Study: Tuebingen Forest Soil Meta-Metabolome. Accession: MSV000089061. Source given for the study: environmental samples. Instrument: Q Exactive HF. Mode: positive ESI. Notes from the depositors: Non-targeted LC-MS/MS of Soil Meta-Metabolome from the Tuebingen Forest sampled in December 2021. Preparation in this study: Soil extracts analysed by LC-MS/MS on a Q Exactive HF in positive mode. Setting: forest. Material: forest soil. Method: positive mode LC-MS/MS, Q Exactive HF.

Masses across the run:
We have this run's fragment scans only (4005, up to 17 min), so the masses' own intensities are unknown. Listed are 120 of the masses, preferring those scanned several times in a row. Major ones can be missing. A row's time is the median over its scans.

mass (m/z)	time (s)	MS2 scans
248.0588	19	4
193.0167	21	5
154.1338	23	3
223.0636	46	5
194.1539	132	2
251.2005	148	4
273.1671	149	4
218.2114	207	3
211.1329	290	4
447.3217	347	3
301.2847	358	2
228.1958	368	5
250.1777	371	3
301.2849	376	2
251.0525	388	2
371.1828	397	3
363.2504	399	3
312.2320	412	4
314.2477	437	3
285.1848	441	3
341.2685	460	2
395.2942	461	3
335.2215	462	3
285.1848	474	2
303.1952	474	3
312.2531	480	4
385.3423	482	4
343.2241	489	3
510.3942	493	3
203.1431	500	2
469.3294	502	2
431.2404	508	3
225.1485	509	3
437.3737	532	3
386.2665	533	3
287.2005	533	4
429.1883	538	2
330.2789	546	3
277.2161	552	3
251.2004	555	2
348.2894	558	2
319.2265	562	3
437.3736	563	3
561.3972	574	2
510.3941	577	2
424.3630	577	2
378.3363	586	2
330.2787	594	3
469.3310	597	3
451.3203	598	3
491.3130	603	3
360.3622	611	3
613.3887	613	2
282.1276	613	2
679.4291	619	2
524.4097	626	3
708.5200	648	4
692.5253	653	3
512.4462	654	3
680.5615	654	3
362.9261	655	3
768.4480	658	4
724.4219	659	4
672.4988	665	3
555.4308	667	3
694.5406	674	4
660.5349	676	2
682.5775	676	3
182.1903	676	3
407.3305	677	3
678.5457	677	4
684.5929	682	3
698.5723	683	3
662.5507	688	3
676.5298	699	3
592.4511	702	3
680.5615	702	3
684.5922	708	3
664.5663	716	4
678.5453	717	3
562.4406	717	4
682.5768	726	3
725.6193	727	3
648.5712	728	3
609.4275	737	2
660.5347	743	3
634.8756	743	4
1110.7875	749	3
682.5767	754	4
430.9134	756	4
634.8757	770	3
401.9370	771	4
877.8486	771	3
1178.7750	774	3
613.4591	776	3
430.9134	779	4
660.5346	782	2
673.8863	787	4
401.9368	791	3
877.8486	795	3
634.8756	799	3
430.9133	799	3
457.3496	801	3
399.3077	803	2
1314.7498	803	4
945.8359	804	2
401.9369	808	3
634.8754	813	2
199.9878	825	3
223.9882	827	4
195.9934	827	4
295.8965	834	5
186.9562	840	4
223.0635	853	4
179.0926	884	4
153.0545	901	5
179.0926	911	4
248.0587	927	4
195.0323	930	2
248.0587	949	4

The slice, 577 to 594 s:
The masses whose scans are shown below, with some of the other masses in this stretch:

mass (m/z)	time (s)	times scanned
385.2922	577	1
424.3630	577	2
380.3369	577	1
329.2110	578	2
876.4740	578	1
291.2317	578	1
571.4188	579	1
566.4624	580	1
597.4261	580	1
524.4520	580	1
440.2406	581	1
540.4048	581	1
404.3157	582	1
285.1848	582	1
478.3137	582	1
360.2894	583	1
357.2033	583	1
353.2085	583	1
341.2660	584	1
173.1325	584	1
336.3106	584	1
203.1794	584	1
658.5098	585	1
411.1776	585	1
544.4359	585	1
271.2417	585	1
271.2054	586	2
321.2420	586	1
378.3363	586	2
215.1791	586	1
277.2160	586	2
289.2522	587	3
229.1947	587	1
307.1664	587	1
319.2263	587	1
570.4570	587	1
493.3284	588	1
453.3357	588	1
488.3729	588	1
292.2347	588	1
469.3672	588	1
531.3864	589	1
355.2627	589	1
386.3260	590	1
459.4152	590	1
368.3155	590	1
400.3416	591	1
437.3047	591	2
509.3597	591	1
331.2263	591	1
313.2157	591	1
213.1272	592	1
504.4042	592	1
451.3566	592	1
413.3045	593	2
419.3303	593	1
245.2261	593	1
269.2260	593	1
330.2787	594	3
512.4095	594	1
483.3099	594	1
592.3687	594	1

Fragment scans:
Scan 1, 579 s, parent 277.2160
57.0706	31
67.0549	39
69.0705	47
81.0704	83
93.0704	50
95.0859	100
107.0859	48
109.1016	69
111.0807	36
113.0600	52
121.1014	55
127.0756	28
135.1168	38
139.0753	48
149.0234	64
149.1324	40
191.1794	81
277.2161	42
Composition C18H29O2+; not identified further.
Peak assignments: 277.2161 precursor; 191.1794 C14H23+ (loss of C4H6O2); 149.1324 C11H17+; 139.0753 C8H11O2+; 127.0756 C7H11O2+; 113.0600 C6H9O2+; 111.0807 C7H11O+; 109.1016 C8H13+; 107.0859 C8H11+; 95.0859 C7H11+; 93.0704 C7H9+; 81.0704 C6H9+; 69.0705 C5H9+; 67.0549 C5H7+; 57.0706 C4H9+

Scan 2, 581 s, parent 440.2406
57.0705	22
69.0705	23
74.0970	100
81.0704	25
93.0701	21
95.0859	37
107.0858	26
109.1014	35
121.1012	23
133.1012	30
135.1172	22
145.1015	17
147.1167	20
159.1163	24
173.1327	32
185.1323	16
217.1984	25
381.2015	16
Composition C24H35NNaO5+; not identified further. Another ion of the same compound would help confirm this.
Peak assignments: 185.1323 C14H17+; 173.1327 C13H17+; 159.1163 C12H15+; 147.1167 C11H15+; 145.1015 C11H13+; 109.1014 C8H13+; 107.0858 C8H11+; 95.0859 C7H11+; 93.0701 C7H9+; 81.0704 C6H9+; 74.0970 C4H12N+; 69.0705 C5H9+; 57.0705 C4H9+

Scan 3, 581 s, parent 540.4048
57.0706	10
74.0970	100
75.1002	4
Composition C34H54NO4+; not identified further.
Peak assignments: 74.0970 C4H12N+; 57.0706 C4H9+

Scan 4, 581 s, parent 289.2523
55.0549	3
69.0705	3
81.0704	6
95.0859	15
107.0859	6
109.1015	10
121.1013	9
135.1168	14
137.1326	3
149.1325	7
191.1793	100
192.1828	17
Composition C20H33O+; not identified further.
Peak assignments: 191.1793 C14H23+ (loss of C6H10O); 149.1325 C11H17+; 109.1015 C8H13+; 107.0859 C8H11+; 95.0859 C7H11+; 81.0704 C6H9+

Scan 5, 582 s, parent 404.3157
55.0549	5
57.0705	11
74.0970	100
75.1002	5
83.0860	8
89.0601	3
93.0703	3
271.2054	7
Composition C25H42NO3+; not identified further.
Peak assignments: 271.2054 C19H27O+; 83.0860 C6H11+; 57.0705 C4H9+; 55.0549 C4H7+

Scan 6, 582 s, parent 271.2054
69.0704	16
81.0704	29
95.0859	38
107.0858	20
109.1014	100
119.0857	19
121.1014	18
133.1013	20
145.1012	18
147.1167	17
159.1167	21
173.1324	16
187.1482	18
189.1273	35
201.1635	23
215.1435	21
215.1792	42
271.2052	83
Composition C19H27O+; not identified further.
Peak assignments: 271.2052 precursor; 215.1792 C16H23+ (loss of C3H4O); 215.1435 C15H19O+ (loss of C4H8); 201.1635 C15H21+ (loss of C4H6O); 189.1273 C13H17O+ (loss of C6H10); 187.1482 C14H19+ (loss of C5H8O); 173.1324 C13H17+ (loss of C6H10O); 159.1167 C12H15+; 147.1167 C11H15+; 145.1012 C11H13+; 119.0857 C9H11+; 109.1014 C8H13+; 107.0858 C8H11+; 95.0859 C7H11+; 81.0704 C6H9+; 69.0704 C5H9+

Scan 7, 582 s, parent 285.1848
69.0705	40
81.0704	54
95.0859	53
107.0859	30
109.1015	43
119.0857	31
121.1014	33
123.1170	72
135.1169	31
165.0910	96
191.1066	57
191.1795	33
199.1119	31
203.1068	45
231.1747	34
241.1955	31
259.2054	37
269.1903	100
Composition C19H25O2+; not identified further.
Peak assignments: 241.1955 C18H25+ (loss of CO2); 231.1747 C16H23O+ (loss of C3H2O); 203.1068 C13H15O2+ (loss of C6H10); 199.1119 C14H15O+ (loss of C5H10O); 191.1066 C12H15O2+ (loss of C7H10); 165.0910 C10H13O2+; 123.1170 C9H15+; 119.0857 C9H11+; 109.1015 C8H13+; 107.0859 C8H11+; 95.0859 C7H11+; 81.0704 C6H9+; 69.0705 C5H9+

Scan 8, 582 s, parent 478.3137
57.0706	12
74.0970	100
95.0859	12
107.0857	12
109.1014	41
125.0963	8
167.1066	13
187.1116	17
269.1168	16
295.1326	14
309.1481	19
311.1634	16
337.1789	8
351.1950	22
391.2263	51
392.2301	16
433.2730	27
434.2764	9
Small ions: 125.0963 C8H13O+, 109.1014 C8H13+, 107.0857 C8H11+, 95.0859 C7H11+, 74.0970 C4H12N+.

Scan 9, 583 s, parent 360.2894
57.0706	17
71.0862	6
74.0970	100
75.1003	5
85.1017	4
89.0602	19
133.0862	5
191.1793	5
Best ion formula, uncertain: C23H38NO2+.
Peak assignments: 191.1793 C14H23+; 74.0970 C4H12N+; 71.0862 C5H11+; 57.0706 C4H9+

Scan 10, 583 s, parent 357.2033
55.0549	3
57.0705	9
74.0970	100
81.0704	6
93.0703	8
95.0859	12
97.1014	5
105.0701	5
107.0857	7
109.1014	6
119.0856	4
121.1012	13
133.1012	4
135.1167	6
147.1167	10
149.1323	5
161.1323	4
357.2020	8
Composition C20H30NaO4+; not identified further. Another ion of the same compound would help confirm this. Some main peaks are unassigned, so the spectrum may be mixed.

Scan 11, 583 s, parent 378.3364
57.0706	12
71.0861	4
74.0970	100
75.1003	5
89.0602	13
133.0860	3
Composition C24H44NO2+; not identified further.
Peak assignments: 57.0706 C4H9+

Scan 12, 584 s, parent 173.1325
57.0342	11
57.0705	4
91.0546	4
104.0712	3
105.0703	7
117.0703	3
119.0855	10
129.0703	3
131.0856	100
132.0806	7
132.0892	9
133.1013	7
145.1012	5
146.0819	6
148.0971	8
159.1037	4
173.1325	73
Composition C13H17+; not identified further.
Peak assignments: 173.1325 precursor; 145.1012 C11H13+ (loss of C2H4); 131.0856 C10H11+ (loss of C3H6); 119.0855 C9H11+ (loss of C4H6); 105.0703 C8H9+ (loss of C5H8); 91.0546 C7H7+ (loss of C6H10); 57.0705 C4H9+

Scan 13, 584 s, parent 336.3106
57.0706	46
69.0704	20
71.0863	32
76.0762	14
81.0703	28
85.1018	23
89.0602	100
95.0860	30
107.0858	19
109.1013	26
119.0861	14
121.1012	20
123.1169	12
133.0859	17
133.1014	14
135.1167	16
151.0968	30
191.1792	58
C18H42NO4+; most likely C18H38O4 as [M+NH4]+. No structure assigned. This scan alone may not settle the call.
Peak assignments: 151.0968 C6H15O4+; 123.1169 C9H15+; 119.0861 C9H11+; 109.1013 C8H13+; 107.0858 C8H11+; 95.0860 C7H11+; 85.1018 C6H13+; 81.0703 C6H9+; 71.0863 C5H11+; 69.0704 C5H9+; 57.0706 C4H9+

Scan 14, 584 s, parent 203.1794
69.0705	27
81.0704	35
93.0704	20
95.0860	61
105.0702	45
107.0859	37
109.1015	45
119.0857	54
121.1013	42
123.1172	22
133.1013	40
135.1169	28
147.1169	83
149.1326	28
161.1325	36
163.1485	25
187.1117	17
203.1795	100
Composition C15H23+; not identified further.
Peak assignments: 203.1795 precursor; 163.1485 C12H19+ (loss of C3H4); 161.1325 C12H17+ (loss of C3H6); 149.1326 C11H17+ (loss of C4H6); 147.1169 C11H15+ (loss of C4H8); 123.1172 C9H15+ (loss of C6H8); 119.0857 C9H11+ (loss of C6H12); 109.1015 C8H13+ (loss of C7H10); 107.0859 C8H11+ (loss of C7H12); 105.0702 C8H9+ (loss of C7H14); 95.0860 C7H11+; 93.0704 C7H9+; 81.0704 C6H9+; 69.0705 C5H9+

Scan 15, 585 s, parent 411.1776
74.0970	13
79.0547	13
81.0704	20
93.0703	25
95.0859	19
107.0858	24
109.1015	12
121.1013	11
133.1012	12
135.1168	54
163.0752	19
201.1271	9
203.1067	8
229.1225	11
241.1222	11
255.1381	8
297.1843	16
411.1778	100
Small ions: 109.1015 C8H13+, 107.0858 C8H11+, 95.0859 C7H11+, 93.0703 C7H9+, 81.0704 C6H9+, 79.0547 C6H7+, 74.0970 C4H12N+.

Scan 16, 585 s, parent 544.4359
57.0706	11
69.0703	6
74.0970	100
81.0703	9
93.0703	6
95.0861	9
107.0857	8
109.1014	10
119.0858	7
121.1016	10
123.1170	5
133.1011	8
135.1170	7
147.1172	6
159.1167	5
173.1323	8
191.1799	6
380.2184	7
Composition C34H58NO4+; not identified further.
Peak assignments: 191.1799 C14H23+; 173.1323 C13H17+; 159.1167 C12H15+; 147.1172 C11H15+; 123.1170 C9H15+; 119.0858 C9H11+; 109.1014 C8H13+; 107.0857 C8H11+; 95.0861 C7H11+; 93.0703 C7H9+; 81.0703 C6H9+; 69.0703 C5H9+; 57.0706 C4H9+

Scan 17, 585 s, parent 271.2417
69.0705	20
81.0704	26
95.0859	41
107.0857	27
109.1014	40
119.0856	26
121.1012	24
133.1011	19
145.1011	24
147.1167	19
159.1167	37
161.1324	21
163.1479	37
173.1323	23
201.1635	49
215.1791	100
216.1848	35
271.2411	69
Composition C20H31+; not identified further.
Peak assignments: 271.2411 precursor; 215.1791 C16H23+ (loss of C4H8); 201.1635 C15H21+ (loss of C5H10); 173.1323 C13H17+ (loss of C7H14); 163.1479 C12H19+; 161.1324 C12H17+; 159.1167 C12H15+; 147.1167 C11H15+; 145.1011 C11H13+; 119.0856 C9H11+; 109.1014 C8H13+; 107.0857 C8H11+; 95.0859 C7H11+; 81.0704 C6H9+; 69.0705 C5H9+

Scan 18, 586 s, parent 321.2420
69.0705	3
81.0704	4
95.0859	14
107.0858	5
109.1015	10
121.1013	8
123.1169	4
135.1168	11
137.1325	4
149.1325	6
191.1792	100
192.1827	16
Composition C20H33O3+; not identified further.
Peak assignments: 191.1792 C14H23+; 149.1325 C11H17+; 109.1015 C8H13+; 107.0858 C8H11+; 95.0859 C7H11+; 81.0704 C6H9+

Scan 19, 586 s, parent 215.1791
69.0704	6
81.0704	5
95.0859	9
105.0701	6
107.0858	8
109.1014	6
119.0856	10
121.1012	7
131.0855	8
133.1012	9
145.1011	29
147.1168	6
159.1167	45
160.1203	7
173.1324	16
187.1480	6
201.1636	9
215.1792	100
Composition C16H23+; not identified further.
Peak assignments: 215.1792 precursor; 201.1636 C15H21+ (loss of CH2); 187.1480 C14H19+ (loss of C2H4); 173.1324 C13H17+ (loss of C3H6); 159.1167 C12H15+ (loss of C4H8); 147.1168 C11H15+ (loss of C5H8); 145.1011 C11H13+ (loss of C5H10); 131.0855 C10H11+ (loss of C6H12); 119.0856 C9H11+ (loss of C7H12); 109.1014 C8H13+; 107.0858 C8H11+; 105.0701 C8H9+; 95.0859 C7H11+; 81.0704 C6H9+; 69.0704 C5H9+

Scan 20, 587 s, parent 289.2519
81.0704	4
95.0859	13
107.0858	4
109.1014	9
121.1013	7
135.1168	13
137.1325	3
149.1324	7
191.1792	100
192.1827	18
Composition C20H33O+; not identified further.
Peak assignments: 191.1792 C14H23+ (loss of C6H10O); 149.1324 C11H17+; 109.1014 C8H13+; 107.0858 C8H11+; 95.0859 C7H11+; 81.0704 C6H9+

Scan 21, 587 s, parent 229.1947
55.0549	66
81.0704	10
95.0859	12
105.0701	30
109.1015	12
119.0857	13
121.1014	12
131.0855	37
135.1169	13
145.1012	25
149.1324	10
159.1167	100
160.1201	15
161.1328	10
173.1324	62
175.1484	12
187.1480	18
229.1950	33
Composition C17H25+; not identified further.
Peak assignments: 229.1950 precursor; 187.1480 C14H19+ (loss of C3H6); 175.1484 C13H19+ (loss of C4H6); 173.1324 C13H17+ (loss of C4H8); 161.1328 C12H17+ (loss of C5H8); 159.1167 C12H15+ (loss of C5H10); 149.1324 C11H17+ (loss of C6H8); 145.1012 C11H13+ (loss of C6H12); 131.0855 C10H11+ (loss of C7H14); 119.0857 C9H11+; 109.1015 C8H13+; 105.0701 C8H9+; 95.0859 C7H11+; 81.0704 C6H9+; 55.0549 C4H7+

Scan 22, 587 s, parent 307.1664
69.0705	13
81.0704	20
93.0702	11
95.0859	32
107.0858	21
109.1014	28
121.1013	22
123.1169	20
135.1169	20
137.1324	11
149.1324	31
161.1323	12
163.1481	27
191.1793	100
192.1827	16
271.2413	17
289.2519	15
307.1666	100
Best ion formula, uncertain: C19H24NaO2+. Another ion of the same compound would help confirm this.
Peak assignments: 307.1666 precursor; 163.1481 C12H19+; 161.1323 C12H17+; 149.1324 C11H17+; 137.1324 C10H17+; 123.1169 C9H15+; 109.1014 C8H13+; 107.0858 C8H11+; 95.0859 C7H11+; 93.0702 C7H9+; 81.0704 C6H9+; 69.0705 C5H9+

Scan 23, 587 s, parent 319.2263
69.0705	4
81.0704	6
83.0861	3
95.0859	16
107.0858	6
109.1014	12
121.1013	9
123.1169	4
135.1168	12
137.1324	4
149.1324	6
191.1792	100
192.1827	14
Composition C20H31O3+; not identified further.
Peak assignments: 191.1792 C14H23+; 149.1324 C11H17+; 137.1324 C10H17+; 109.1014 C8H13+; 107.0858 C8H11+; 95.0859 C7H11+; 81.0704 C6H9+

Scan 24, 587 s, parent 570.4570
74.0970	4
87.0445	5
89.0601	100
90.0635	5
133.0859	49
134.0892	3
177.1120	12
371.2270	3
C29H64NO9+; most likely C29H60O9 as [M+NH4]+. No structure assigned.
Peak assignments: 177.1120 C8H17O4+; 89.0601 C4H9O2+; 87.0445 C4H7O2+
Ranked candidates for C29H60O9 [M+NH4]+: CCCCCCCCCCCC(C)OCCOCCOCCOCCOCCOCCOCCOCCO (0.26); CCCCCCCCCCCCCOCCOCCOCCOCCOCCOCCOCCOCCO (0.14); CCCCCCCCCCC(CC)OCCOCCOCCOCCOCCOCCOCCOCCO (in silico) (0.04); CCCCCCC(CCCCCC)OCCOCCOCCOCCOCCOCCOCCOCCO (in silico) (0.03); none of these (0.53)

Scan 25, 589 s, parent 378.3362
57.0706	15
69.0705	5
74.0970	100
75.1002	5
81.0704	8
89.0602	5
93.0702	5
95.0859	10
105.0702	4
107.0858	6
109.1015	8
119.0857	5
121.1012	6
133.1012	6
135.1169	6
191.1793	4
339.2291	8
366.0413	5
Composition C24H44NO2+; not identified further.
Peak assignments: 191.1793 C14H23+; 119.0857 C9H11+; 109.1015 C8H13+; 107.0858 C8H11+; 105.0702 C8H9+; 95.0859 C7H11+; 93.0702 C7H9+; 81.0704 C6H9+; 69.0705 C5H9+; 57.0706 C4H9+

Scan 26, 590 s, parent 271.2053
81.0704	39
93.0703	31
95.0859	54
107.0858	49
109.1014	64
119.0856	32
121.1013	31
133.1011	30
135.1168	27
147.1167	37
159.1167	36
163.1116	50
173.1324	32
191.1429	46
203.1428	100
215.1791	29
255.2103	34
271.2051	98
Composition C19H27O+; not identified further.
Peak assignments: 271.2051 precursor; 215.1791 C16H23+ (loss of C3H4O); 203.1428 C14H19O+ (loss of C5H8); 191.1429 C13H19O+ (loss of C6H8); 173.1324 C13H17+ (loss of C6H10O); 163.1116 C11H15O+; 159.1167 C12H15+; 147.1167 C11H15+; 119.0856 C9H11+; 109.1014 C8H13+; 107.0858 C8H11+; 95.0859 C7H11+; 93.0703 C7H9+; 81.0704 C6H9+

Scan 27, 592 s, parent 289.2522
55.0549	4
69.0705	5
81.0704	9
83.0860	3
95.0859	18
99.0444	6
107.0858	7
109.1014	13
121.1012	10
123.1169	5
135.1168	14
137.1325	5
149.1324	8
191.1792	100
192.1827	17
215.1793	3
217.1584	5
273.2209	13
Composition C20H33O+; not identified further.
Peak assignments: 273.2209 C19H29O+ (loss of CH4); 217.1584 C15H21O+ (loss of C5H12); 191.1792 C14H23+ (loss of C6H10O); 149.1324 C11H17+; 137.1325 C10H17+; 123.1169 C9H15+; 109.1014 C8H13+; 107.0858 C8H11+; 95.0859 C7H11+; 81.0704 C6H9+; 69.0705 C5H9+

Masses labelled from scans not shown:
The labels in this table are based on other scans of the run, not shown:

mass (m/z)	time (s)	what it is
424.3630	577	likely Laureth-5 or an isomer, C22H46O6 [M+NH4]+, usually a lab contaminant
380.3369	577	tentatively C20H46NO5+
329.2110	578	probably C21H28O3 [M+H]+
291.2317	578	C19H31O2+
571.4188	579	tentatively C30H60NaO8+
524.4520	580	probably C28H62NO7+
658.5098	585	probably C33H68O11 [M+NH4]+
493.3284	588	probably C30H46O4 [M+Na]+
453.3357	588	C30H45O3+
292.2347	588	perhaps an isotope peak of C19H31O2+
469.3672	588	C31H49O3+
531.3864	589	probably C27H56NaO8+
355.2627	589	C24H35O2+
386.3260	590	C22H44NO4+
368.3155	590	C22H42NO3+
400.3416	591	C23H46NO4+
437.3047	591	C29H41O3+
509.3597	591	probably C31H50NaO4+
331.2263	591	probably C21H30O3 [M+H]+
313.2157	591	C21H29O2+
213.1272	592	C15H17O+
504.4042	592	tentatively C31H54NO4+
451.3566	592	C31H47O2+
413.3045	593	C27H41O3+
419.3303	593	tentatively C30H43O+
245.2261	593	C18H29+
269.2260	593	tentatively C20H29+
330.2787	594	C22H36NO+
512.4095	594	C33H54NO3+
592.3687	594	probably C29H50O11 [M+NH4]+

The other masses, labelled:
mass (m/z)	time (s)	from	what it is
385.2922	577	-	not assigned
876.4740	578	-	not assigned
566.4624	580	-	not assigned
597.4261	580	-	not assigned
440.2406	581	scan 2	probably C24H35NNaO5+
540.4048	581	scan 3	C34H54NO4+
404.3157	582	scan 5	C25H42NO3+
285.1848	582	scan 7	C19H25O2+
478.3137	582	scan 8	not assigned
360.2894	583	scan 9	tentatively C23H38NO2+
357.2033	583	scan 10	probably C20H30NaO4+ (the spectrum may be mixed)
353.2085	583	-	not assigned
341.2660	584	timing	probably [M+Na]+ of the molecule that gives 336.3106 (C18H38O4)
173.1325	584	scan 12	C13H17+
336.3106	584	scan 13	probably C18H38O4 [M+NH4]+
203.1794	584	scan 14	C15H23+
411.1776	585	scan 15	not assigned
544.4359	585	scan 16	C34H58NO4+
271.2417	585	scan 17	C20H31+
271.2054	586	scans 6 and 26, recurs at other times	C19H27O+ (perhaps background, or a peak's tail)
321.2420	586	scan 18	C20H33O3+
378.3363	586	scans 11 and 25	C24H44NO2+
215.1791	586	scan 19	C16H23+
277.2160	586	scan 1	C18H29O2+
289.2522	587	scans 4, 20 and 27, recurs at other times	C20H33O+ (perhaps background, or a peak's tail)
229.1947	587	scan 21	C17H25+
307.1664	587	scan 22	tentatively C19H24NaO2+
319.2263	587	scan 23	C20H31O3+
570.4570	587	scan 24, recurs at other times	probably C29H60O9 [M+NH4]+ (perhaps background, or a peak's tail)
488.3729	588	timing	probably [M+NH4]+ of the molecule that gives 493.3284 (C30H46O4)
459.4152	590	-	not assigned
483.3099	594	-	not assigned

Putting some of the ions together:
- At 584 s, 2 masses probably come from one molecule, C18H38O4: 336.3106 [M+NH4]+ and 341.2660 [M+Na]+.
- At 588 s, 2 masses probably come from one molecule, C30H46O4: 493.3284 [M+Na]+ and 488.3729 [M+NH4]+.